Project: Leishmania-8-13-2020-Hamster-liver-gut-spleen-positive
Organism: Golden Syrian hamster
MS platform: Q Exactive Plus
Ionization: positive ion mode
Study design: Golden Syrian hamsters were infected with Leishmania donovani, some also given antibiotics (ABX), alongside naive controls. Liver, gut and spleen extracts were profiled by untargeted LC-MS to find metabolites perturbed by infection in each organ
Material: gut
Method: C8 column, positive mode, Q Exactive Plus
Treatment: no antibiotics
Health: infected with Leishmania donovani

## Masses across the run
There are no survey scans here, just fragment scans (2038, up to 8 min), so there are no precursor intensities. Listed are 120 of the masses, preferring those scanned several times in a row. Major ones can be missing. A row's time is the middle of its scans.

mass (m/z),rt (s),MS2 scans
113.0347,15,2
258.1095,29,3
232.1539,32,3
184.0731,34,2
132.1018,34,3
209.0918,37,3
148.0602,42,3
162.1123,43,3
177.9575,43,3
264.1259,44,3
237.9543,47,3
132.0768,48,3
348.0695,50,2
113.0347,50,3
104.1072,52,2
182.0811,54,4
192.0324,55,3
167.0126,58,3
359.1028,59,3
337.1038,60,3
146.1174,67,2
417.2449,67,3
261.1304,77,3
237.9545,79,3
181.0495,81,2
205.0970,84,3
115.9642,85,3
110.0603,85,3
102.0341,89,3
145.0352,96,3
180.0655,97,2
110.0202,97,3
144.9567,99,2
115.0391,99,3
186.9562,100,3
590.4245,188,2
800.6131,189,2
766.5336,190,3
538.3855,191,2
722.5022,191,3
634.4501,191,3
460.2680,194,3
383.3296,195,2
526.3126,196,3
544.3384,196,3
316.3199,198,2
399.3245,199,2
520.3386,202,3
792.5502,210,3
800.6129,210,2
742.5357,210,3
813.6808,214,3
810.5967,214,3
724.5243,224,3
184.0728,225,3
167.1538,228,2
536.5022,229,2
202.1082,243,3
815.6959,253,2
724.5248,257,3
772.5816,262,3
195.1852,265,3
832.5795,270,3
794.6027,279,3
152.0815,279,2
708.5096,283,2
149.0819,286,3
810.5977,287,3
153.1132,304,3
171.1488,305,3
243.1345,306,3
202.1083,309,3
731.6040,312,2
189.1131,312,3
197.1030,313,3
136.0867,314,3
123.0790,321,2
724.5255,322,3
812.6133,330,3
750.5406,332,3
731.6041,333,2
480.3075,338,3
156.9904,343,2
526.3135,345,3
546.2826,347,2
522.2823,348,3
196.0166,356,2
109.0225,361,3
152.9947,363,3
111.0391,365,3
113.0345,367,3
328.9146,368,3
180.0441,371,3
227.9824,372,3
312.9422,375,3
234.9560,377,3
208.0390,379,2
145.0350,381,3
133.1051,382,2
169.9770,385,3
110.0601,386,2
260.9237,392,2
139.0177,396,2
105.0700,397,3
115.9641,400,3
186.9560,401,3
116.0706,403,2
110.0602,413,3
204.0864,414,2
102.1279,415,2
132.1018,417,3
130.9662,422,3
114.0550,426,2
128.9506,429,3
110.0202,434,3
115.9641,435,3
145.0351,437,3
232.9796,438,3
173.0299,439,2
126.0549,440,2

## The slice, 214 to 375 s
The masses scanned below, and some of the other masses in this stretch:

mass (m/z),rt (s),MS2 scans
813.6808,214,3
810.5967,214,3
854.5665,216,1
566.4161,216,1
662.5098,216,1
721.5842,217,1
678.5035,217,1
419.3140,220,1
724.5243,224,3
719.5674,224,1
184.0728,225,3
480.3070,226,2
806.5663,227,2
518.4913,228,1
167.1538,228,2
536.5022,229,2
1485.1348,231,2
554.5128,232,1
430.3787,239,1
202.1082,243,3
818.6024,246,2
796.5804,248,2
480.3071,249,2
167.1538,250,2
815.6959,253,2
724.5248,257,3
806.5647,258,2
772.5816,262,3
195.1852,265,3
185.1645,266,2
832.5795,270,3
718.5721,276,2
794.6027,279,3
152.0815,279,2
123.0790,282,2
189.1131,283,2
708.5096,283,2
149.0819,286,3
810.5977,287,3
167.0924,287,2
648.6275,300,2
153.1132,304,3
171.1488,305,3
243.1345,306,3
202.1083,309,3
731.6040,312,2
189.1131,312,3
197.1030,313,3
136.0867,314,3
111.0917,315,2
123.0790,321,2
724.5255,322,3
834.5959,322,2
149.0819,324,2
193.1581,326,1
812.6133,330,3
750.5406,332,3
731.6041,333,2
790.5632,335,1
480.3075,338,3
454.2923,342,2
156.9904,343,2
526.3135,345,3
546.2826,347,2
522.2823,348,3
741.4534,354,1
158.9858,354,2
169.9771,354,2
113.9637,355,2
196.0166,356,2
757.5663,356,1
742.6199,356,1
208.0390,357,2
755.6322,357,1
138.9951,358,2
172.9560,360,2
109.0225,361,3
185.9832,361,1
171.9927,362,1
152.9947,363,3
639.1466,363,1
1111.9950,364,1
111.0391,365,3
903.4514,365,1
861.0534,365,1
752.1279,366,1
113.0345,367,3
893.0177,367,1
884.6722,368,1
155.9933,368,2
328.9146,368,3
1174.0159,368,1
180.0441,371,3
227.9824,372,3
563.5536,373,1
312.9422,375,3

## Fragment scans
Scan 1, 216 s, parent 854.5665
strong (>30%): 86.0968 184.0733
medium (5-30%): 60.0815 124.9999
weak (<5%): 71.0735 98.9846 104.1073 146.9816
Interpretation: Lipid PC 42:10 (C50H80NO8P, [M+H]+); chains and positions are not fixed.
Fragment ions:
184.0733 C5H15NO4P+
124.9999 C2H6O4P+
86.0968 C5H12N+
60.0815 C3H10N+

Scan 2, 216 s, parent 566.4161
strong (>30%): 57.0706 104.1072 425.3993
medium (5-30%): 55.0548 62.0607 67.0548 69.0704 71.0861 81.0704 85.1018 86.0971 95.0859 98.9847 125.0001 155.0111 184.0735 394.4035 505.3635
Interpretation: Ion formula C29H61NO7P+; adduct and structure open. Likely class: Glycerophospholipids.
Fragment ions:
425.3993 C27H53O3+
394.4035 C26H52NO+
184.0735 C5H15NO4P+
155.0111 C3H8O5P+
125.0001 C2H6O4P+
104.1072 C5H14NO+
98.9847 H4O4P+
95.0859 C7H11+
86.0971 C5H12N+
85.1018 C6H13+
81.0704 C6H9+
71.0861 C5H11+
69.0704 C5H9+
67.0548 C5H7+
62.0607 C2H8NO+
57.0706 C4H9+
55.0548 C4H7+

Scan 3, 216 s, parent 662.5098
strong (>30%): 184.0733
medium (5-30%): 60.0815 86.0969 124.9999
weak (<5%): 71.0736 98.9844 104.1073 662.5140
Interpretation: ether phosphatidylcholine; PC O-28:1; C36H72NO7P; [M+H]+. Only the total of carbons and double bonds is known.
Fragment ions:
662.5140 C36H73NO7P+ (precursor)
184.0733 C5H15NO4P+
124.9999 C2H6O4P+
86.0969 C5H12N+
60.0815 C3H10N+

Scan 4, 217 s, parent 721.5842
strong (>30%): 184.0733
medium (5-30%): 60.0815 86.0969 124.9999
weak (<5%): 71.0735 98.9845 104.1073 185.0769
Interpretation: Candidate ion formulas, none certain: C39H82N2O7P+, score 0.60. The first would be C39H81N2O7P as [M+H]+. Assuming C39H82N2O7P+: assigned product ions: 184.0733 C5H15NO4P+, 124.9999 C2H6O4P+, 86.0969 C5H12N+, 60.0815 C3H10N+.

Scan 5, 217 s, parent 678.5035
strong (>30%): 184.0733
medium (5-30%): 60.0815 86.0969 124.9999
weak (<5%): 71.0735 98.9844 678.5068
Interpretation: [M+H]+ of PC 28:0, C36H72NO8P (rule-based lipid annotation). Sum composition; the individual chains are not resolved.
Fragment ions:
678.5068 C36H73NO8P+ (precursor)
184.0733 C5H15NO4P+
124.9999 C2H6O4P+
86.0969 C5H12N+
60.0815 C3H10N+

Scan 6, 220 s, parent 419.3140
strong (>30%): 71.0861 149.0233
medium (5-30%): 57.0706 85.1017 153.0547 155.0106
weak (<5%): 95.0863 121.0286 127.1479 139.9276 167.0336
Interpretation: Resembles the [M+H]+ spectrum of a known compound (CC(CC(=O)OCC=CCO)C1CCC2C3CCC4CC(O)CCC4(C)C3CCC12C, m/z 433.3312); the precursor differs by -CH2. Likely C26H42O4, observed as [M+H]+. Probably one CH2 fewer (demethylated form or lower homolog); the site is not known. The scaffold is a hypothesis.
Fragment ions:
167.0336 C8H7O4+
149.0233 C8H5O3+
127.1479 C9H19+
121.0286 C7H5O2+
85.1017 C6H13+
71.0861 C5H11+
57.0706 C4H9+

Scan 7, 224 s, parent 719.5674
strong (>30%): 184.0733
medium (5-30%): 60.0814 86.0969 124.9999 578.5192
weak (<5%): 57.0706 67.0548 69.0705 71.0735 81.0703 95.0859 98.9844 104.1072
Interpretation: Ion C39H80N2O7P+, likely [M+H]+ of C39H79N2O7P; structure open.
Fragment ions:
184.0733 C5H15NO4P+
124.9999 C2H6O4P+
86.0969 C5H12N+
60.0814 C3H10N+

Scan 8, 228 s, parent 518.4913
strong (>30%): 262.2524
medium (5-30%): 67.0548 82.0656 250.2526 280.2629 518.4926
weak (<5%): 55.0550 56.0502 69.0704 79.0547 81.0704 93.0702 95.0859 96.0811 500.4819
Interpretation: Ion formula C34H64NO2+; adduct and structure open. Likely class: Sphingolipids.
Fragment ions:
518.4926 C34H64NO2+ (precursor)
280.2629 C18H34NO+
262.2524 C18H32N+
250.2526 C17H32N+
95.0859 C7H11+
82.0656 C5H8N+
81.0704 C6H9+
67.0548 C5H7+
56.0502 C3H6N+

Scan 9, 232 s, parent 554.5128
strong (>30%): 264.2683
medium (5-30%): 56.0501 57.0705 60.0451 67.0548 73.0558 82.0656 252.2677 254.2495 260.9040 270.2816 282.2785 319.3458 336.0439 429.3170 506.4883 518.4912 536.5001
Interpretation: Ion C34H68NO4+, likely [M+H]+ of C34H67NO4; structure open.
Fragment ions:
282.2785 C18H36NO+
264.2683 C18H34N+
254.2495 C16H32NO+
82.0656 C5H8N+
67.0548 C5H7+
60.0451 C2H6NO+
57.0705 C4H9+
56.0501 C3H6N+

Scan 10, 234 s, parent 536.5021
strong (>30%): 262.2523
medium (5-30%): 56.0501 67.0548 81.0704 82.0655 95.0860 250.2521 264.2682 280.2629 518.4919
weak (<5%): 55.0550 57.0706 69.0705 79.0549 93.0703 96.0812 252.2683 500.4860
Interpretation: Comes out with scan 9, and the two masses fit one molecule, C34H67NO4, as [M+H]+ there and [M+H-H2O]+ here. That would make the ion C34H66NO3+.
Fragment ions:
518.4919 C34H64NO2+ (H2O lost)
280.2629 C18H34NO+
264.2682 C18H34N+
262.2523 C18H32N+
96.0812 C6H10N+
95.0860 C7H11+
93.0703 C7H9+
82.0655 C5H8N+
81.0704 C6H9+
69.0705 C5H9+
67.0548 C5H7+
56.0501 C3H6N+
55.0550 C4H7+

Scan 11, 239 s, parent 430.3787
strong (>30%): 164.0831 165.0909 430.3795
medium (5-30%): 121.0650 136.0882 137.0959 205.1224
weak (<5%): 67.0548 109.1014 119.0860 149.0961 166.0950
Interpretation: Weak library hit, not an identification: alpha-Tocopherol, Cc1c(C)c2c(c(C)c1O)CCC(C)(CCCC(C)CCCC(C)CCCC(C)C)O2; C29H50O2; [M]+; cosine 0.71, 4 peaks. Candidate ion formulas, none certain: C27H48N3O+, score 0.36.

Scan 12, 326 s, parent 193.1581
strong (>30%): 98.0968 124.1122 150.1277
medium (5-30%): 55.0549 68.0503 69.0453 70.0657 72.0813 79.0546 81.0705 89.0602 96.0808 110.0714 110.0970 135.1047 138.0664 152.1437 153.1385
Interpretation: Ion formula C13H21O+; adduct and structure open. A better scan would help confirm this. Some main peaks are unassigned, so the spectrum may be mixed.

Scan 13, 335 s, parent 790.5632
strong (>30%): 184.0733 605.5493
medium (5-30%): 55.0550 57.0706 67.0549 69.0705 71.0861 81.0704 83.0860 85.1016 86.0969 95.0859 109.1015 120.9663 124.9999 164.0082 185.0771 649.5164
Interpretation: Low-mass fragments fit 109.1015 C8H13+, 95.0859 C7H11+, 86.0969 C5H12N+, 85.1016 C6H13+, 83.0860 C6H11+, 81.0704 C6H9+, 71.0861 C5H11+, 69.0705 C5H9+, 67.0549 C5H7+, 57.0706 C4H9+, 55.0550 C4H7+.

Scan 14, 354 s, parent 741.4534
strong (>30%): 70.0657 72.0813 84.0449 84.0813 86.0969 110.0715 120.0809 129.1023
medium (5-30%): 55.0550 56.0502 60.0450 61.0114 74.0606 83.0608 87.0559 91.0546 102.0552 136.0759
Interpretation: Low-mass fragments fit 120.0809 C8H10N+, 102.0552 C4H8NO2+, 91.0546 C7H7+, 87.0559 C3H7N2O+, 86.0969 C5H12N+, 84.0813 C5H10N+, 84.0449 C4H6NO+, 83.0608 C4H7N2+, 74.0606 C3H8NO+, 72.0813 C4H10N+, 70.0657 C4H8N+, 60.0450 C2H6NO+, 56.0502 C3H6N+, 55.0550 C4H7+.

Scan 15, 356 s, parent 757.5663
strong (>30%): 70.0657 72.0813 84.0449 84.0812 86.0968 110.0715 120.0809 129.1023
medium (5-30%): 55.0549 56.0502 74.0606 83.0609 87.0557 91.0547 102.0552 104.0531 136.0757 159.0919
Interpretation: Candidate ion formulas, none certain: C40H77N4O9+, score 0.19. Low-mass fragments fit 159.0919 C10H11N2+, 120.0809 C8H10N+, 110.0715 C5H8N3+, 102.0552 C4H8NO2+, 91.0547 C7H7+, 87.0557 C3H7N2O+, 86.0968 C5H12N+, 84.0812 C5H10N+, 84.0449 C4H6NO+, 83.0609 C4H7N2+, 74.0606 C3H8NO+, 72.0813 C4H10N+, 70.0657 C4H8N+, 56.0502 C3H6N+, 55.0549 C4H7+.

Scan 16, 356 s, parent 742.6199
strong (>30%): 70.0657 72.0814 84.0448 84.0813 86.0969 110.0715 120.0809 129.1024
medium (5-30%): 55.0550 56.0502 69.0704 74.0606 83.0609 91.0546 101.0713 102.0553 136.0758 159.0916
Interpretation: Low-mass fragments fit 159.0916 C10H11N2+, 120.0809 C8H10N+, 102.0553 C4H8NO2+, 101.0713 C4H9N2O+, 91.0546 C7H7+, 86.0969 C5H12N+, 84.0813 C5H10N+, 84.0448 C4H6NO+, 83.0609 C4H7N2+, 74.0606 C3H8NO+, 72.0814 C4H10N+, 70.0657 C4H8N+, 69.0704 C5H9+, 56.0502 C3H6N+, 55.0550 C4H7+.

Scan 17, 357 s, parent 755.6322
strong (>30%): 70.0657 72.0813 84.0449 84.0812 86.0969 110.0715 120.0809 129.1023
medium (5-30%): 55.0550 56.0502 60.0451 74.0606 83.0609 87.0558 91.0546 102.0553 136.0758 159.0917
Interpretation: Low-mass fragments fit 159.0917 C10H11N2+, 120.0809 C8H10N+, 110.0715 C5H8N3+, 102.0553 C4H8NO2+, 91.0546 C7H7+, 87.0558 C3H7N2O+, 86.0969 C5H12N+, 84.0812 C5H10N+, 84.0449 C4H6NO+, 83.0609 C4H7N2+, 74.0606 C3H8NO+, 72.0813 C4H10N+, 70.0657 C4H8N+, 60.0451 C2H6NO+, 56.0502 C3H6N+, 55.0550 C4H7+.

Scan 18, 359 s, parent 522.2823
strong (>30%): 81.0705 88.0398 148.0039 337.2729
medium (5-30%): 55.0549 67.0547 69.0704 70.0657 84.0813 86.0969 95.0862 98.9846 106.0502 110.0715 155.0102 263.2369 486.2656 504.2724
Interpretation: A weak lead: LPS 18:2, C24H44NO9P, [M+H]+. A better scan would help confirm this.
Fragment ions:
504.2724 C24H43NO8P+ (H2O lost)
486.2656 C24H41NO7P+ (2 H2O lost)
337.2729 C21H37O3+
263.2369 C18H31O+
155.0102 C3H8O5P+
106.0502 C3H8NO3+
98.9846 H4O4P+
95.0862 C7H11+
88.0398 C3H6NO2+
86.0969 C5H12N+
84.0813 C5H10N+
81.0705 C6H9+
70.0657 C4H8N+
69.0704 C5H9+
67.0547 C5H7+
55.0549 C4H7+

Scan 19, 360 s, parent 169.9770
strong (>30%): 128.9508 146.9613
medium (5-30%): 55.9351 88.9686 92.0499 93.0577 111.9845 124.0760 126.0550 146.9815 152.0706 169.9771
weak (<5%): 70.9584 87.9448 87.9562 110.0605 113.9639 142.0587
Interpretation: Reads as inorganic or metal-containing ion.

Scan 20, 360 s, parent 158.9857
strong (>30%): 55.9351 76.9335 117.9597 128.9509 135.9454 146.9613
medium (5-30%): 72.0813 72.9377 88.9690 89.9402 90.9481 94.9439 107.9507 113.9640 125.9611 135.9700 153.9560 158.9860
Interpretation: Reads as inorganic or metal-containing ion.

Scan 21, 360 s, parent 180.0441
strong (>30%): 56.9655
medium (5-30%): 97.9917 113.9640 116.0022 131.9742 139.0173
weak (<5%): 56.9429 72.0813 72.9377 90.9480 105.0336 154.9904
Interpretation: Reads as calcium adduct ion (CaC6H10N3O+).

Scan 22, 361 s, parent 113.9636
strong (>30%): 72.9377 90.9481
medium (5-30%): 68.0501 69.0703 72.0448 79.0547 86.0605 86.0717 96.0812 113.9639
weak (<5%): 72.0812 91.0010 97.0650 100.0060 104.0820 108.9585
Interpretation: Reads as iron adduct ion (FeC2H4NO+).

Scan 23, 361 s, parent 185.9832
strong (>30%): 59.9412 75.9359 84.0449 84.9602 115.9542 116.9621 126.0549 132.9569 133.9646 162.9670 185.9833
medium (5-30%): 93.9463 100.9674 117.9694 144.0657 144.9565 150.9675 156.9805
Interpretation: Reads as inorganic or metal-containing ion.

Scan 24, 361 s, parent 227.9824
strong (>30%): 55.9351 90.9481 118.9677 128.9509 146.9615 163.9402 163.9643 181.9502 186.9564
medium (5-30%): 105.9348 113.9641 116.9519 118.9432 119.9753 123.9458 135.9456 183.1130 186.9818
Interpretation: Reads as inorganic or metal-containing ion.

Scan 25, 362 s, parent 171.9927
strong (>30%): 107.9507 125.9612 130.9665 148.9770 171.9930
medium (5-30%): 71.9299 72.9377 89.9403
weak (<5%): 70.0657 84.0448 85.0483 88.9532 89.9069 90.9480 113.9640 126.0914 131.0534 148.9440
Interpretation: Reads as inorganic or metal-containing ion.

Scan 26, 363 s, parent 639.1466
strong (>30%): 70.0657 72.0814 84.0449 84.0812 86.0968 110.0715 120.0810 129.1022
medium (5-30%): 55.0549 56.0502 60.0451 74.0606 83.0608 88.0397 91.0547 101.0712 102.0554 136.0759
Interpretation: Candidate ion formulas, none certain: C18H31N4O21+, score 0.31. Low-mass fragments fit 120.0810 C8H10N+, 110.0715 C5H8N3+, 102.0554 C4H8NO2+, 101.0712 C4H9N2O+, 91.0547 C7H7+, 88.0397 C3H6NO2+, 86.0968 C5H12N+, 84.0812 C5H10N+, 84.0449 C4H6NO+, 83.0608 C4H7N2+, 74.0606 C3H8NO+, 72.0814 C4H10N+, 70.0657 C4H8N+, 60.0451 C2H6NO+, 56.0502 C3H6N+, 55.0549 C4H7+.

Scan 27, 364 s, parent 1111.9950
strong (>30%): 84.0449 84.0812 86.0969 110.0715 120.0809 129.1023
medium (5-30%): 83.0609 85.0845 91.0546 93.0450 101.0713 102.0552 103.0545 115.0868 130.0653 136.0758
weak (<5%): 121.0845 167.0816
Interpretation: Low-mass fragments fit 130.0653 C9H8N+, 120.0809 C8H10N+, 115.0868 C5H11N2O+, 110.0715 C5H8N3+, 103.0545 C8H7+, 102.0552 C4H8NO2+, 101.0713 C4H9N2O+, 93.0450 C5H5N2+, 91.0546 C7H7+, 86.0969 C5H12N+, 84.0812 C5H10N+, 84.0449 C4H6NO+, 83.0609 C4H7N2+.

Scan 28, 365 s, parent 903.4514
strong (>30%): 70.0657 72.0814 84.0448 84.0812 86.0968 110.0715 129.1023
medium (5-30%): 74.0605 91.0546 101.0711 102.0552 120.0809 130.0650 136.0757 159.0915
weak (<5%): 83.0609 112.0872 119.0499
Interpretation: Low-mass fragments fit 159.0915 C10H11N2+, 130.0650 C9H8N+, 120.0809 C8H10N+, 110.0715 C5H8N3+, 102.0552 C4H8NO2+, 101.0711 C4H9N2O+, 91.0546 C7H7+, 86.0968 C5H12N+, 84.0812 C5H10N+, 84.0448 C4H6NO+, 74.0605 C3H8NO+, 72.0814 C4H10N+, 70.0657 C4H8N+.

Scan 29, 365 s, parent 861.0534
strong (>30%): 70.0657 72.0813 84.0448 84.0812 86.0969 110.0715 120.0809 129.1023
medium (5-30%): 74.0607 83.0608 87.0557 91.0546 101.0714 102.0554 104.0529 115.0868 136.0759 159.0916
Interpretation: Low-mass fragments fit 159.0916 C10H11N2+, 120.0809 C8H10N+, 115.0868 C5H11N2O+, 102.0554 C4H8NO2+, 101.0714 C4H9N2O+, 91.0546 C7H7+, 87.0557 C3H7N2O+, 86.0969 C5H12N+, 84.0812 C5H10N+, 84.0448 C4H6NO+, 83.0608 C4H7N2+, 74.0607 C3H8NO+, 72.0813 C4H10N+, 70.0657 C4H8N+.

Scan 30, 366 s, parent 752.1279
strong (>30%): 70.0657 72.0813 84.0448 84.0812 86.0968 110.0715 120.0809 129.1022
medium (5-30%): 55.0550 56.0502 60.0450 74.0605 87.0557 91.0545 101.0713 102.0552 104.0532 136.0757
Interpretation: Low-mass fragments fit 120.0809 C8H10N+, 110.0715 C5H8N3+, 102.0552 C4H8NO2+, 101.0713 C4H9N2O+, 91.0545 C7H7+, 87.0557 C3H7N2O+, 86.0968 C5H12N+, 84.0812 C5H10N+, 84.0448 C4H6NO+, 74.0605 C3H8NO+, 72.0813 C4H10N+, 70.0657 C4H8N+, 60.0450 C2H6NO+, 56.0502 C3H6N+, 55.0550 C4H7+.

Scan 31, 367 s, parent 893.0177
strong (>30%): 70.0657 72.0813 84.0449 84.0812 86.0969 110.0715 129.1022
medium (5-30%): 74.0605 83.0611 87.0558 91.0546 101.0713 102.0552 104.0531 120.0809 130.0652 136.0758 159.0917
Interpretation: Low-mass fragments fit 159.0917 C10H11N2+, 130.0652 C9H8N+, 120.0809 C8H10N+, 110.0715 C5H8N3+, 102.0552 C4H8NO2+, 101.0713 C4H9N2O+, 91.0546 C7H7+, 87.0558 C3H7N2O+, 86.0969 C5H12N+, 84.0812 C5H10N+, 84.0449 C4H6NO+, 83.0611 C4H7N2+, 74.0605 C3H8NO+, 72.0813 C4H10N+, 70.0657 C4H8N+.

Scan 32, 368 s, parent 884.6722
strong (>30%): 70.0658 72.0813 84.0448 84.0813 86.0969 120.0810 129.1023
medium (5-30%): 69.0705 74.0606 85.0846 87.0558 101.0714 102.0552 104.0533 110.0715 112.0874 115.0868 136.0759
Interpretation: Low-mass fragments fit 120.0810 C8H10N+, 115.0868 C5H11N2O+, 102.0552 C4H8NO2+, 101.0714 C4H9N2O+, 87.0558 C3H7N2O+, 86.0969 C5H12N+, 84.0813 C5H10N+, 84.0448 C4H6NO+, 74.0606 C3H8NO+, 72.0813 C4H10N+, 70.0658 C4H8N+, 69.0705 C5H9+.

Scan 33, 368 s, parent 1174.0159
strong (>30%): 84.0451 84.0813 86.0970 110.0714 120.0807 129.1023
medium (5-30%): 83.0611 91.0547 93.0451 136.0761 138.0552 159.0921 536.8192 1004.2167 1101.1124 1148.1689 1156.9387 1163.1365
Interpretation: Low-mass fragments fit 159.0921 C10H11N2+, 136.0761 C8H10NO+, 120.0807 C8H10N+, 110.0714 C5H8N3+, 93.0451 C5H5N2+, 91.0547 C7H7+, 86.0970 C5H12N+, 84.0813 C5H10N+, 84.0451 C4H6NO+, 83.0611 C4H7N2+.

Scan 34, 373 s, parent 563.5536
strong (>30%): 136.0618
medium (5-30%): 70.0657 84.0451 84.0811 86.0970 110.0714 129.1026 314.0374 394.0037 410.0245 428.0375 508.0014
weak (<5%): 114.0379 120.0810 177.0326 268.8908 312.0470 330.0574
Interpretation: Low-mass fragments fit 110.0714 C5H8N3+, 86.0970 C5H12N+, 84.0811 C5H10N+, 84.0451 C4H6NO+, 70.0657 C4H8N+.

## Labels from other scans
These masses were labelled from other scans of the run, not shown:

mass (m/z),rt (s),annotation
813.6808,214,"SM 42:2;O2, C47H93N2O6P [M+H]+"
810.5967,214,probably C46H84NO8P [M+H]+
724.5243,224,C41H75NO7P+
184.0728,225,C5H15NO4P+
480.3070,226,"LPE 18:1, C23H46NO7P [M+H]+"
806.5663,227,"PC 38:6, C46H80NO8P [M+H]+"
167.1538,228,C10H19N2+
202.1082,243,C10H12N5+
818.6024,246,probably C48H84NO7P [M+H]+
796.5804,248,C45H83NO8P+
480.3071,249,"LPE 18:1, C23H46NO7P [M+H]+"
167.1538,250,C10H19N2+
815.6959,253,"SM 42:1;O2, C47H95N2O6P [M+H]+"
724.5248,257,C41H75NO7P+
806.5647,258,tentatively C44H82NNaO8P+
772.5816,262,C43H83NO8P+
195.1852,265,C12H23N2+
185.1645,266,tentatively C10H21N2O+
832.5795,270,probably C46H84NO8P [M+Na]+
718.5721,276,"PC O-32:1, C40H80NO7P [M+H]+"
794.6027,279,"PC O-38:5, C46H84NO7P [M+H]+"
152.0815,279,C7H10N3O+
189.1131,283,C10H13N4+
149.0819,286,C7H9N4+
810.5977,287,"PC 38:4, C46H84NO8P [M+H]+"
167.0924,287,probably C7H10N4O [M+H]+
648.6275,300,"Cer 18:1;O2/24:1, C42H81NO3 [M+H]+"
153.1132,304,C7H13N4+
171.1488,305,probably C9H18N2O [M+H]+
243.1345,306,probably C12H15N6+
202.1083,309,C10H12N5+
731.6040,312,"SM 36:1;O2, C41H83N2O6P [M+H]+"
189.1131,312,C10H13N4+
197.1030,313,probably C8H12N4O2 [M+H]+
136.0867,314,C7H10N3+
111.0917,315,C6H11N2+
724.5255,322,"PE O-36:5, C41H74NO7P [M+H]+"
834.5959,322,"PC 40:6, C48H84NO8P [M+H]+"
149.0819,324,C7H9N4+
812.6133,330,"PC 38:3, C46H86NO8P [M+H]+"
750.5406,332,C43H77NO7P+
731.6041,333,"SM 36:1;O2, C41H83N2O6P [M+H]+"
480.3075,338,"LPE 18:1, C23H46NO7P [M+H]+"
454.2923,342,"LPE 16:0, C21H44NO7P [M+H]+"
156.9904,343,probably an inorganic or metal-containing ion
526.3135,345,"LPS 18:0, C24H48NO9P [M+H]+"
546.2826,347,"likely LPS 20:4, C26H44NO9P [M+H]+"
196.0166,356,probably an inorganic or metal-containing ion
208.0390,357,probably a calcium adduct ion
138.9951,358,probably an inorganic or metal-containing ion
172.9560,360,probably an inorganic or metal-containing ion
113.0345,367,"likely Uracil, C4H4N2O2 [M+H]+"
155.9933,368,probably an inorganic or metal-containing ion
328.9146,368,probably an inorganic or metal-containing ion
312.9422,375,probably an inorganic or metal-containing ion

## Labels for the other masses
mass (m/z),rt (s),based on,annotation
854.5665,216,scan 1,"PC 42:10, C50H80NO8P [M+H]+"
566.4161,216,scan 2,C29H61NO7P+
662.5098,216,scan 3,"PC O-28:1, C36H72NO7P [M+H]+"
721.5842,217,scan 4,not assigned
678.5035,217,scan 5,"PC 28:0, C36H72NO8P [M+H]+"
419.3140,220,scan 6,probably C26H42O4 [M+H]+
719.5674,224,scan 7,probably C39H79N2O7P [M+H]+
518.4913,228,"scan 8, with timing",probably [M+H-2H2O]+ of the molecule that gives 554.5128 (C34H67NO4)
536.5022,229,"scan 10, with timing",probably [M+H-H2O]+ of the molecule that gives 554.5128 (C34H67NO4)
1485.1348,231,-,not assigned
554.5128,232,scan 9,probably C34H67NO4 [M+H]+
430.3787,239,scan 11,not assigned
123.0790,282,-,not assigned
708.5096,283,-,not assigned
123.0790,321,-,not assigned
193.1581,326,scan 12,probably C13H21O+ (the spectrum may be mixed)
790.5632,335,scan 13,not assigned
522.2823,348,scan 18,"tentatively LPS 18:2, C24H44NO9P [M+H]+"
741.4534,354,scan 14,not assigned
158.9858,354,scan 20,probably an inorganic or metal-containing ion
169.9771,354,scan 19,probably an inorganic or metal-containing ion
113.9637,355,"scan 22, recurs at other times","probably an iron adduct ion (perhaps background, or a peak's tail)"
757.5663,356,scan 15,not assigned
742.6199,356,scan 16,not assigned
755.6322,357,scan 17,not assigned
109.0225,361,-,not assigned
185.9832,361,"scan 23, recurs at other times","probably an inorganic or metal-containing ion (perhaps background, or a peak's tail)"
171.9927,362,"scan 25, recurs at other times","probably an inorganic or metal-containing ion (perhaps background, or a peak's tail)"
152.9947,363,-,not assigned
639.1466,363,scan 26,not assigned
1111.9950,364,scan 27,not assigned
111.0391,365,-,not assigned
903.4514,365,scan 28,not assigned
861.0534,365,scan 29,not assigned
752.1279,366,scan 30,not assigned
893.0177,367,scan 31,not assigned
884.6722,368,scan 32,not assigned
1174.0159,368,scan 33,not assigned
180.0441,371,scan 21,probably a calcium adduct ion
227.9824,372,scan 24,probably an inorganic or metal-containing ion
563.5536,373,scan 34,not assigned

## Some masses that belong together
- At 232 s, 3 masses probably come from one molecule, C34H67NO4: 554.5128 [M+H]+, 536.5022 [M+H-H2O]+ and 518.4913 [M+H-2H2O]+.